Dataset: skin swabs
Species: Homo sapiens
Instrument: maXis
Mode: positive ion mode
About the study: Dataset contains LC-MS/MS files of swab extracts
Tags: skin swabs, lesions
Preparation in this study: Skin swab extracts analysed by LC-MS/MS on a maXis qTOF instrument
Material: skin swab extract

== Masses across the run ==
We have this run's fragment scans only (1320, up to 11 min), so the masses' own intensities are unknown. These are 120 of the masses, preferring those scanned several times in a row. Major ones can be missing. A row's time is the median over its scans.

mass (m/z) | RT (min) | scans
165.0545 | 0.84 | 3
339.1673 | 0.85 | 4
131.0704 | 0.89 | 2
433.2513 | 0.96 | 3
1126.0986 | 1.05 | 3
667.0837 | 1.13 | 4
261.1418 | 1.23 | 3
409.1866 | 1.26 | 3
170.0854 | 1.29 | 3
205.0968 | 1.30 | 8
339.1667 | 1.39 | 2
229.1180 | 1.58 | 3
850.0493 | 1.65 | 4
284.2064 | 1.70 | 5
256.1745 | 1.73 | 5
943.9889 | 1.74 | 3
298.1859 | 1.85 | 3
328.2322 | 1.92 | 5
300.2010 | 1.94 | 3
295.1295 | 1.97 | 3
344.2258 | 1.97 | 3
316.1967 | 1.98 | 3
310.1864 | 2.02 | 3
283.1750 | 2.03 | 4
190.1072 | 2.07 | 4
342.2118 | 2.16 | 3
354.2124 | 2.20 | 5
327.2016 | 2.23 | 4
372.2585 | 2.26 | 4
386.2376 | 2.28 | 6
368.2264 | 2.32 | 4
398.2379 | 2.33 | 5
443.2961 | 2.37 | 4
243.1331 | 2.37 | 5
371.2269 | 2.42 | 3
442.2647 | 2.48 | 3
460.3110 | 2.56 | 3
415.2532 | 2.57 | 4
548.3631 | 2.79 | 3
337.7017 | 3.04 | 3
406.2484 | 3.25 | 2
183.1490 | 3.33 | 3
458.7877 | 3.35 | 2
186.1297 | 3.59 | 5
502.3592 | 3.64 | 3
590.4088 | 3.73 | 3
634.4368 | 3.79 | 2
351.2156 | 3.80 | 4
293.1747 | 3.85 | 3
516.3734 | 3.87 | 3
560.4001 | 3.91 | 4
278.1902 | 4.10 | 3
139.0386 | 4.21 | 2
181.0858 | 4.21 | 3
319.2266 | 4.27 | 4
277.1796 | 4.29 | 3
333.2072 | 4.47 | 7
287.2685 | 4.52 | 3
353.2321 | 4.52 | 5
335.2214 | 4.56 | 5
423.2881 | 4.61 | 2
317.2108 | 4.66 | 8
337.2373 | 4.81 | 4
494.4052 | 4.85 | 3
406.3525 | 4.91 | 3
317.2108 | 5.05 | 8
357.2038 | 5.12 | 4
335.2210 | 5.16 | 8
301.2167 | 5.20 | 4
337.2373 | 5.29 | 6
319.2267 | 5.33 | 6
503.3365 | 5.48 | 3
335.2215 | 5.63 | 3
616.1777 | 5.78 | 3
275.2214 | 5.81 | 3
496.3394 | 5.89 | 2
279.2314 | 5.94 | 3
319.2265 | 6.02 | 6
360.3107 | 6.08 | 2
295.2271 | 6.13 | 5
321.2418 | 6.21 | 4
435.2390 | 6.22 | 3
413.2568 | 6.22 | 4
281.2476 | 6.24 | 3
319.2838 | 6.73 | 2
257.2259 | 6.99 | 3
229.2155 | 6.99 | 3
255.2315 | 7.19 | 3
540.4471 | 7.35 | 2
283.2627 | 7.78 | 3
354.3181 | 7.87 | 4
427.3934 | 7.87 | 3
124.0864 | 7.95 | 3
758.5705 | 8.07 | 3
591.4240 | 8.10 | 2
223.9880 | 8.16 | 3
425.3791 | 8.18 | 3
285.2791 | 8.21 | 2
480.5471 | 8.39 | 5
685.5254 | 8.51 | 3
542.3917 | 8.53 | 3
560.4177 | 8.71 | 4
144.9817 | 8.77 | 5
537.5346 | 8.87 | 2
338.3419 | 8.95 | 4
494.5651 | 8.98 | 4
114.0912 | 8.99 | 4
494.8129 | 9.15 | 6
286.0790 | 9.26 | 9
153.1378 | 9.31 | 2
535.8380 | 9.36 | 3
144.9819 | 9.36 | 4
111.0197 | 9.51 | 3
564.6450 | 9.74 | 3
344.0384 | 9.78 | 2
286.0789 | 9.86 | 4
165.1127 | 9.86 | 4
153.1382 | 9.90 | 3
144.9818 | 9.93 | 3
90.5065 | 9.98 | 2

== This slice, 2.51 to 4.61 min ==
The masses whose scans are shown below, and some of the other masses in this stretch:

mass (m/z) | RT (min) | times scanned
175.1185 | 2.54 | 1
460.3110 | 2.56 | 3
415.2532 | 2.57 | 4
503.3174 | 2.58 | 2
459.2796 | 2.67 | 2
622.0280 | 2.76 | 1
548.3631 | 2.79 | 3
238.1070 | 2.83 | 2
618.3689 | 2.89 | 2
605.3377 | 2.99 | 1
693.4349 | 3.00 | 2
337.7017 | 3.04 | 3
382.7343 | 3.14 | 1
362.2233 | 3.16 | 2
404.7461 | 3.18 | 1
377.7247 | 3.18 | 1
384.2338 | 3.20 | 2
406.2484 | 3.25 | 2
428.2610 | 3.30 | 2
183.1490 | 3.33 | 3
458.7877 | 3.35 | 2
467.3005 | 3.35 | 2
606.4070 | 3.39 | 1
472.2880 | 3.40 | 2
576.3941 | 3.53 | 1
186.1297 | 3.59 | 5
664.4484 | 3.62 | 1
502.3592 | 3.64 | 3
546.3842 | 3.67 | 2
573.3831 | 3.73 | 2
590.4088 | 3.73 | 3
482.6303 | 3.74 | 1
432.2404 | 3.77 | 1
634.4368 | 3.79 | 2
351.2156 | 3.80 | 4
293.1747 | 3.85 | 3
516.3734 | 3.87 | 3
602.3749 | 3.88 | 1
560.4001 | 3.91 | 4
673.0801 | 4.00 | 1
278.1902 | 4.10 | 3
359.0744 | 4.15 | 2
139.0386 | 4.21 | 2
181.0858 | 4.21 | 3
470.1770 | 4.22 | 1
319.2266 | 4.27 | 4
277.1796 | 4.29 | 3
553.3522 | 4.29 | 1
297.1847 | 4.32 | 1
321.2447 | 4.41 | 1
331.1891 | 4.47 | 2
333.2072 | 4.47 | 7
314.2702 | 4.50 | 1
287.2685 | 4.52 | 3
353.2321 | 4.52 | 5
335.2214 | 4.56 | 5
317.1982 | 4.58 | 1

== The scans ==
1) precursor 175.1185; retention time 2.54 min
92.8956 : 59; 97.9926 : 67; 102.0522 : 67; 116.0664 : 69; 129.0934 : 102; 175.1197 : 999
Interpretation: Composition C6H15N4O2+; not identified further. A better scan would help confirm this.

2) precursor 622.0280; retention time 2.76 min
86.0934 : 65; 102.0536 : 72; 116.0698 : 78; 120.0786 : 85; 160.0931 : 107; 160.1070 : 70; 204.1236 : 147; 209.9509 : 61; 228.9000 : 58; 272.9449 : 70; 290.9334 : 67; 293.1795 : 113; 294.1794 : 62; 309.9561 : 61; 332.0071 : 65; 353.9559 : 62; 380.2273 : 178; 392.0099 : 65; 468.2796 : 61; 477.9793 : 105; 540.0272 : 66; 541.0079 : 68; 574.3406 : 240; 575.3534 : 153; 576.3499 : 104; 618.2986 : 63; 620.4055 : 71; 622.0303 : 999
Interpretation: By mass alone: 116.0698 C5H10NO2+, 102.0536 C4H8NO2+.

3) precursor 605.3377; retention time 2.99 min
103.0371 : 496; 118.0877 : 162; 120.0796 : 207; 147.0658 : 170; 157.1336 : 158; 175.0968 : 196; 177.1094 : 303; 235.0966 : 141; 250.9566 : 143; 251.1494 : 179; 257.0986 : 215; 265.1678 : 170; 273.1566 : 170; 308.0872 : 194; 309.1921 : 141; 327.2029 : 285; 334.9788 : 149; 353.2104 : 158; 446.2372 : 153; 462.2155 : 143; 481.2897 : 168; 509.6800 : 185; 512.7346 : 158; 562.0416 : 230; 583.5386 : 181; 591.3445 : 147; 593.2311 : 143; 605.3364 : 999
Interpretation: By mass alone: 118.0877 C5H12NO2+, 103.0371 C4H7O3+.

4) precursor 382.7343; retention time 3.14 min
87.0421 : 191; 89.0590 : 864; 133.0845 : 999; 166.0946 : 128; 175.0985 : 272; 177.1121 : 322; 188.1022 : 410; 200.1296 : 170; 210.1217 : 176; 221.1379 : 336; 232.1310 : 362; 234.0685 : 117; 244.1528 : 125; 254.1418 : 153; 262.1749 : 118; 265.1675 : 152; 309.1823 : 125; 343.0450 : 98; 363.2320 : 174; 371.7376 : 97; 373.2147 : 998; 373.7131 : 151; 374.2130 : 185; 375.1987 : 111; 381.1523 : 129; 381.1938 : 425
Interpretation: By mass alone: 89.0590 C4H9O2+, 87.0421 C4H7O2+.

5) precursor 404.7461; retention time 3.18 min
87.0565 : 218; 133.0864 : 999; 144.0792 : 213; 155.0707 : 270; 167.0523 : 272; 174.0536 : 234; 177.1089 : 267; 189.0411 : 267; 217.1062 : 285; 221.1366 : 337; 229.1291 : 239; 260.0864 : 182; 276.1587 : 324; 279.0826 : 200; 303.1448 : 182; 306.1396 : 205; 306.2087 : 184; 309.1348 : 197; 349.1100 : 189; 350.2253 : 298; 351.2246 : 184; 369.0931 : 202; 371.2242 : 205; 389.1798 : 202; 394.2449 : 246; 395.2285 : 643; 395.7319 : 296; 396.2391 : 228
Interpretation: By mass alone: 87.0565 C3H7N2O+.

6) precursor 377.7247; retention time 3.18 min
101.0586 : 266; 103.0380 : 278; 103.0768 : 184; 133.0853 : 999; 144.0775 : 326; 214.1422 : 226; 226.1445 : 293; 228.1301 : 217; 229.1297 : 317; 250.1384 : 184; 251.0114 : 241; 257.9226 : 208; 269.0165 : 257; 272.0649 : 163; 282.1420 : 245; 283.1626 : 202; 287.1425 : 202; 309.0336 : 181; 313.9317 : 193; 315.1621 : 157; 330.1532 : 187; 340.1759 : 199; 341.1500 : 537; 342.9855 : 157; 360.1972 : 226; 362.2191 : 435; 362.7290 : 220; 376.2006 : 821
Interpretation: By mass alone: 103.0768 C5H11O2+, 103.0380 C4H7O3+.

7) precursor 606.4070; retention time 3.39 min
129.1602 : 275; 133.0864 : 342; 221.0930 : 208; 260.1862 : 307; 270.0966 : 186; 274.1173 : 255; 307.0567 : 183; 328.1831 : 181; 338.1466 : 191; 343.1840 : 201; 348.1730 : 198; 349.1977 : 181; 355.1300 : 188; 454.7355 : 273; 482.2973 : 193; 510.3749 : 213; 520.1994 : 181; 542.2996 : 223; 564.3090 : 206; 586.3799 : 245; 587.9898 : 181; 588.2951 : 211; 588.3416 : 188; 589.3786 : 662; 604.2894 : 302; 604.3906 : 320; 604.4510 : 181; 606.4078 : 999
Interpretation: Neutral losses: NH3 to 589.3786. Tentative formulas, best first: C33H56N3O7+, score 0.12.

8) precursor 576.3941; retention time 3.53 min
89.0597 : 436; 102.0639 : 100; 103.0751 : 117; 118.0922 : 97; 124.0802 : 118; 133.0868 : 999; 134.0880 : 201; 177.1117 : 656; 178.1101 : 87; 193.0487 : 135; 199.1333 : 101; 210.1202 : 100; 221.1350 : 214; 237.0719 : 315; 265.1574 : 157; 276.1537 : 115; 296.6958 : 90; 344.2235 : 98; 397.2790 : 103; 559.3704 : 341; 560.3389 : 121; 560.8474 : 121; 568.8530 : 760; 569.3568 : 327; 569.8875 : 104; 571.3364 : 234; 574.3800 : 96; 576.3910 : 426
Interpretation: Neutral losses: NH3 to 559.3704. By mass alone: 89.0597 C4H9O2+.

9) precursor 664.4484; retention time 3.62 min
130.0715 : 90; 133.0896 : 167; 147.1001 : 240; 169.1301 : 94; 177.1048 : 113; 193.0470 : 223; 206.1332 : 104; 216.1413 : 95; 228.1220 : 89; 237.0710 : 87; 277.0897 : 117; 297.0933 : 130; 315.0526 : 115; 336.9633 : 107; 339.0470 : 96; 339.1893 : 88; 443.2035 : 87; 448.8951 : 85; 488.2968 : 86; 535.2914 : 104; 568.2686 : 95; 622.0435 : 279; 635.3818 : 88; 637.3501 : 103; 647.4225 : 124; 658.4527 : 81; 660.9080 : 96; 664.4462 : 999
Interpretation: Neutral losses: NH3 to 647.4225.

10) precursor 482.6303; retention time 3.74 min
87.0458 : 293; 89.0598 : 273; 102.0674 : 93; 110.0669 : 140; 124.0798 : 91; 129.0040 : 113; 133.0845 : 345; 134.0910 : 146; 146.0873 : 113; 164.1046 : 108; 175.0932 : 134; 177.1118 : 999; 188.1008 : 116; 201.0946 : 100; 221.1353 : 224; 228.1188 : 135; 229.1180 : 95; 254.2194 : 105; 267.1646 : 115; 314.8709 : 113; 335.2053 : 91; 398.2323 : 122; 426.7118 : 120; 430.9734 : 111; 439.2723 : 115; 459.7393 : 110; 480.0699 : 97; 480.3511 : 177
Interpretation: By mass alone: 89.0598 C4H9O2+, 87.0458 C4H7O2+.

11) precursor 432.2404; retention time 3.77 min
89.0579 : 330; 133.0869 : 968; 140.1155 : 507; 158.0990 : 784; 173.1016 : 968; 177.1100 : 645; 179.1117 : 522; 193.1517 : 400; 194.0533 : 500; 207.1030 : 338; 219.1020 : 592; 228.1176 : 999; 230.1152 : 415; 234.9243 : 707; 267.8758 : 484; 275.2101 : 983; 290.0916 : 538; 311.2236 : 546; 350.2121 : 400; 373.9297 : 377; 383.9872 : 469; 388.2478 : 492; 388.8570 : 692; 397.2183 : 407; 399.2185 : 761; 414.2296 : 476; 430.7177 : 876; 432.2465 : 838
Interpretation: Neutral losses: H2O to 414.2296, CO2 to 388.2478. By mass alone: 89.0579 C4H9O2+.

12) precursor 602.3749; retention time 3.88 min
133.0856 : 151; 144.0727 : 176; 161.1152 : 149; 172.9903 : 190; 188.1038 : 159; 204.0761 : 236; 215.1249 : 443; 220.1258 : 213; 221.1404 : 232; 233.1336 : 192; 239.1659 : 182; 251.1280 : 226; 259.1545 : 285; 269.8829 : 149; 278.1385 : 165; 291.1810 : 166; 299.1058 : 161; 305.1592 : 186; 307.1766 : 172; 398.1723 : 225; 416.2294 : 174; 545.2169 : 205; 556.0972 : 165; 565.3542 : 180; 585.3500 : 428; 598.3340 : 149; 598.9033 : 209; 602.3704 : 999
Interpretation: Tentative composition C27H56NO13+. Another ion of the same compound would help confirm this. (p = 0.61).
Fragment ions: 133.0856 C6H13O3+ | 161.1152 C8H17O3+ | 233.1336 C18H17+ | 239.1659 C14H23O3+ | 251.1280 C14H19O4+ | 259.1545 C13H23O5+ | 278.1385 C15H20NO4+ | 291.1810 C14H27O6+ | 305.1592 C14H25O7+ | 307.1766 C14H27O7+ | 585.3500 C27H53O13+ (loss of NH3) | 602.3704 precursor

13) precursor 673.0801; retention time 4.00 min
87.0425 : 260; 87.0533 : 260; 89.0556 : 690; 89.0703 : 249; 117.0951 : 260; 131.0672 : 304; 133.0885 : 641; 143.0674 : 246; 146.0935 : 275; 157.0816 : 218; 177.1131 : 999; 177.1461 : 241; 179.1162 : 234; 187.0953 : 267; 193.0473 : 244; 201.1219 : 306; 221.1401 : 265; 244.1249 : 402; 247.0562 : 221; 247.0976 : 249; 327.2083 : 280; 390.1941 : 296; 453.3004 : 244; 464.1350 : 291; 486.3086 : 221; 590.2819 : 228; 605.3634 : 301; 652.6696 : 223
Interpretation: By mass alone: 89.0703 C3H9N2O+, 87.0533 C3H7N2O+, 87.0425 C4H7O2+.

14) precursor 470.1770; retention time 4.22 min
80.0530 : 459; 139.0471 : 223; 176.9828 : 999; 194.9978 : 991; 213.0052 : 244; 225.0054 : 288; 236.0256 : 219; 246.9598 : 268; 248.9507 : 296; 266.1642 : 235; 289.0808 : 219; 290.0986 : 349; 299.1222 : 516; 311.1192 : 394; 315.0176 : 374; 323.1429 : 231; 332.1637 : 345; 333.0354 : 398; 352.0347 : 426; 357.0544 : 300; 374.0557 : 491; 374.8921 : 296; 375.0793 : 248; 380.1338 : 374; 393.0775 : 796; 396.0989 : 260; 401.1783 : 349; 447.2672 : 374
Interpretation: No annotation.

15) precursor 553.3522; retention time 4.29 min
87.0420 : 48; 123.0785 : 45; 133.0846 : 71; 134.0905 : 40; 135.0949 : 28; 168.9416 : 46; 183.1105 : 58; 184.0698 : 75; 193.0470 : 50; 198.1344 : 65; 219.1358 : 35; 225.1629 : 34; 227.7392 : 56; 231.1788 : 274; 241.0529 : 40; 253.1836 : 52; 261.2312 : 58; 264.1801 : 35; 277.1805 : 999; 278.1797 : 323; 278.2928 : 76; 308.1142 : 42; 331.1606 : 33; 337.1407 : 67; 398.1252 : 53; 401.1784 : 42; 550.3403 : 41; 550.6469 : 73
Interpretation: Likely formula C17H24O3 ([2M+H]+, ion C34H49O6+). Another ion of the same compound would help confirm this. (p = 0.88).
Fragment ions: 123.0785 C8H11O+ | 193.0470 C10H9O4+ | 277.1805 C17H25O3+ | 337.1407 C21H21O4+

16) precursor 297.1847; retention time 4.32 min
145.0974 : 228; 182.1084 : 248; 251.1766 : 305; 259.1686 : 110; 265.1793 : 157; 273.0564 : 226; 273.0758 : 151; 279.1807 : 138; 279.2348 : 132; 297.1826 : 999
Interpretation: Tentative composition C20H25O2+.

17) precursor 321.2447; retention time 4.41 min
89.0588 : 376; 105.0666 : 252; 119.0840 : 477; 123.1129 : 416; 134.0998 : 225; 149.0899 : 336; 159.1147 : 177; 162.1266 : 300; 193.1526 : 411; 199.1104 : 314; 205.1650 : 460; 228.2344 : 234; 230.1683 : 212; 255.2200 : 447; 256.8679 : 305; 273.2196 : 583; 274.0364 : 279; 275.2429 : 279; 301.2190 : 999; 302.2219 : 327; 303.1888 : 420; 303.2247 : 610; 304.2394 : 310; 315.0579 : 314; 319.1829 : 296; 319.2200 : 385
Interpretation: Tentative composition C20H33O3+. Much of the strong signal is not assigned to this ion.

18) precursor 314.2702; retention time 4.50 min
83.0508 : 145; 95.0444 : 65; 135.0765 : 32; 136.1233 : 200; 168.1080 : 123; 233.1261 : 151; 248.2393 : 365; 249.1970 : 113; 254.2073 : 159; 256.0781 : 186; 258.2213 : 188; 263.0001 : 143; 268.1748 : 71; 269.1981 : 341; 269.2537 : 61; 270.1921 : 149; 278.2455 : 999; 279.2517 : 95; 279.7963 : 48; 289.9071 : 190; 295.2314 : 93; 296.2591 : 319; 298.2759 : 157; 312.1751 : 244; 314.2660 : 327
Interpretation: Tentative composition C18H36NO3+.

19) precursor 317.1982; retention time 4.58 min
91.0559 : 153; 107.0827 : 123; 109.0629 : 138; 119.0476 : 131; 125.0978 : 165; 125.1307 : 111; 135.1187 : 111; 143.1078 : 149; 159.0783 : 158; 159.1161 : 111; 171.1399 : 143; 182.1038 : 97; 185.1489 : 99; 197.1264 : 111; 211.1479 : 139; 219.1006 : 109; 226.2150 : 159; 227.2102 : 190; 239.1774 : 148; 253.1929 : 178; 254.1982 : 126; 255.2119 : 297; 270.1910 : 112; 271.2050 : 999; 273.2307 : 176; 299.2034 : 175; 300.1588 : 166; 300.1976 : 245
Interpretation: Neutral losses: C6H10O4 to 171.1399. By mass alone: 125.1307 C9H17+, 125.0978 C8H13O+.

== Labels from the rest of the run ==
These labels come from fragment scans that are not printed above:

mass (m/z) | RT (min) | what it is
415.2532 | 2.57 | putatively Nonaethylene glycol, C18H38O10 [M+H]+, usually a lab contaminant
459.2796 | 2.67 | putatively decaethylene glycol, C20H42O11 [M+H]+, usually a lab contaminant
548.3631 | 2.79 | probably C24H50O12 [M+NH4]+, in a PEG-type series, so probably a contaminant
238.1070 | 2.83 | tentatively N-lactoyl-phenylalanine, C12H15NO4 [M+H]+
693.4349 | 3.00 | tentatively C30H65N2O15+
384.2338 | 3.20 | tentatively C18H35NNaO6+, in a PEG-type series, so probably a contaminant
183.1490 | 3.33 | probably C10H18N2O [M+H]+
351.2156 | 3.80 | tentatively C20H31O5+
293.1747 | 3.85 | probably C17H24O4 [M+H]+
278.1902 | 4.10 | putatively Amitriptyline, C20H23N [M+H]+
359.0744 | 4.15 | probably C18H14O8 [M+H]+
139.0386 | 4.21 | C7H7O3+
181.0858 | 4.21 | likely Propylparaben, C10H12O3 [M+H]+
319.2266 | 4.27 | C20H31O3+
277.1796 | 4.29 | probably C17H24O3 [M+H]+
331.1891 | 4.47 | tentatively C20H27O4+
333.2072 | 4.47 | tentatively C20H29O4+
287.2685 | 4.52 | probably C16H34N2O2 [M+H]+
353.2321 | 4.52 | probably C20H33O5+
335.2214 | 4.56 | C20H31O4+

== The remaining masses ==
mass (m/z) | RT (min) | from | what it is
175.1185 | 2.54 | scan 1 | probably C6H15N4O2+
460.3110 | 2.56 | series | probably an ethoxylated polymer, in a series with steps of C2H4O
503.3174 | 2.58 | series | probably an ethoxylated polymer, in a series with steps of C2H4O
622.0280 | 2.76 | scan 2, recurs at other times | no label (perhaps background, or a peak's tail)
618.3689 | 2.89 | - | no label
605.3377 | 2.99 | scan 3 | no label
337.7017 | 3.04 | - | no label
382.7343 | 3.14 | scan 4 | no label
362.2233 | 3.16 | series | probably an ethoxylated polymer, in a series with steps of C2H4O
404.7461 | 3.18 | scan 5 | no label
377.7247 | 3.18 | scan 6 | no label
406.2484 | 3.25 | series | probably an ethoxylated polymer, in a series with steps of C2H4O
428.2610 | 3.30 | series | probably an ethoxylated polymer, in a series with steps of C2H4O
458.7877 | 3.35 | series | probably an ethoxylated polymer, in a series with steps of C2H4O
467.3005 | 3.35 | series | probably an ethoxylated polymer, in a series with steps of C2H4O
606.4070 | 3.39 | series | probably an ethoxylated polymer, in a series with steps of C2H4O
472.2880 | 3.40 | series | probably an ethoxylated polymer, in a series with steps of C2H4O
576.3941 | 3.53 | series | probably an ethoxylated polymer, in a series with steps of C2H4O
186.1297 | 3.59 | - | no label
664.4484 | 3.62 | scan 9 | no label
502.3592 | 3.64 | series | probably an ethoxylated polymer, in a series with steps of C2H4O
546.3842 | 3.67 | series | probably an ethoxylated polymer, in a series with steps of C2H4O
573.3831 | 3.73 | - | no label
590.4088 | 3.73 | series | probably an ethoxylated polymer, in a series with steps of C2H4O
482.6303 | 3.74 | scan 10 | no label
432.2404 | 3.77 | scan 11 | no label
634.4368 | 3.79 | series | probably an ethoxylated polymer, in a series with steps of C2H4O
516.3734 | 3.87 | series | probably an ethoxylated polymer, in a series with steps of C2H4O
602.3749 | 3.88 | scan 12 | tentatively C27H56NO13+
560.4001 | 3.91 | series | probably an ethoxylated polymer, in a series with steps of C2H4O
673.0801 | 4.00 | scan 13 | no label
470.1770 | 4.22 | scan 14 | no label
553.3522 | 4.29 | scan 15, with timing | probably [2M+H]+ of the molecule that gives 277.1796 (C17H24O3)
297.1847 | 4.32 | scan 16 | tentatively C20H25O2+
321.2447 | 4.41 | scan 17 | tentatively C20H33O3+ (the spectrum may be mixed)
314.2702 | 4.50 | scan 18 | tentatively C18H36NO3+
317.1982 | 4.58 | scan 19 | no label

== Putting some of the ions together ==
- At 4.29 min, 2 masses probably come from one molecule, C17H24O3: 277.1796 [M+H]+ and 553.3522 [2M+H]+.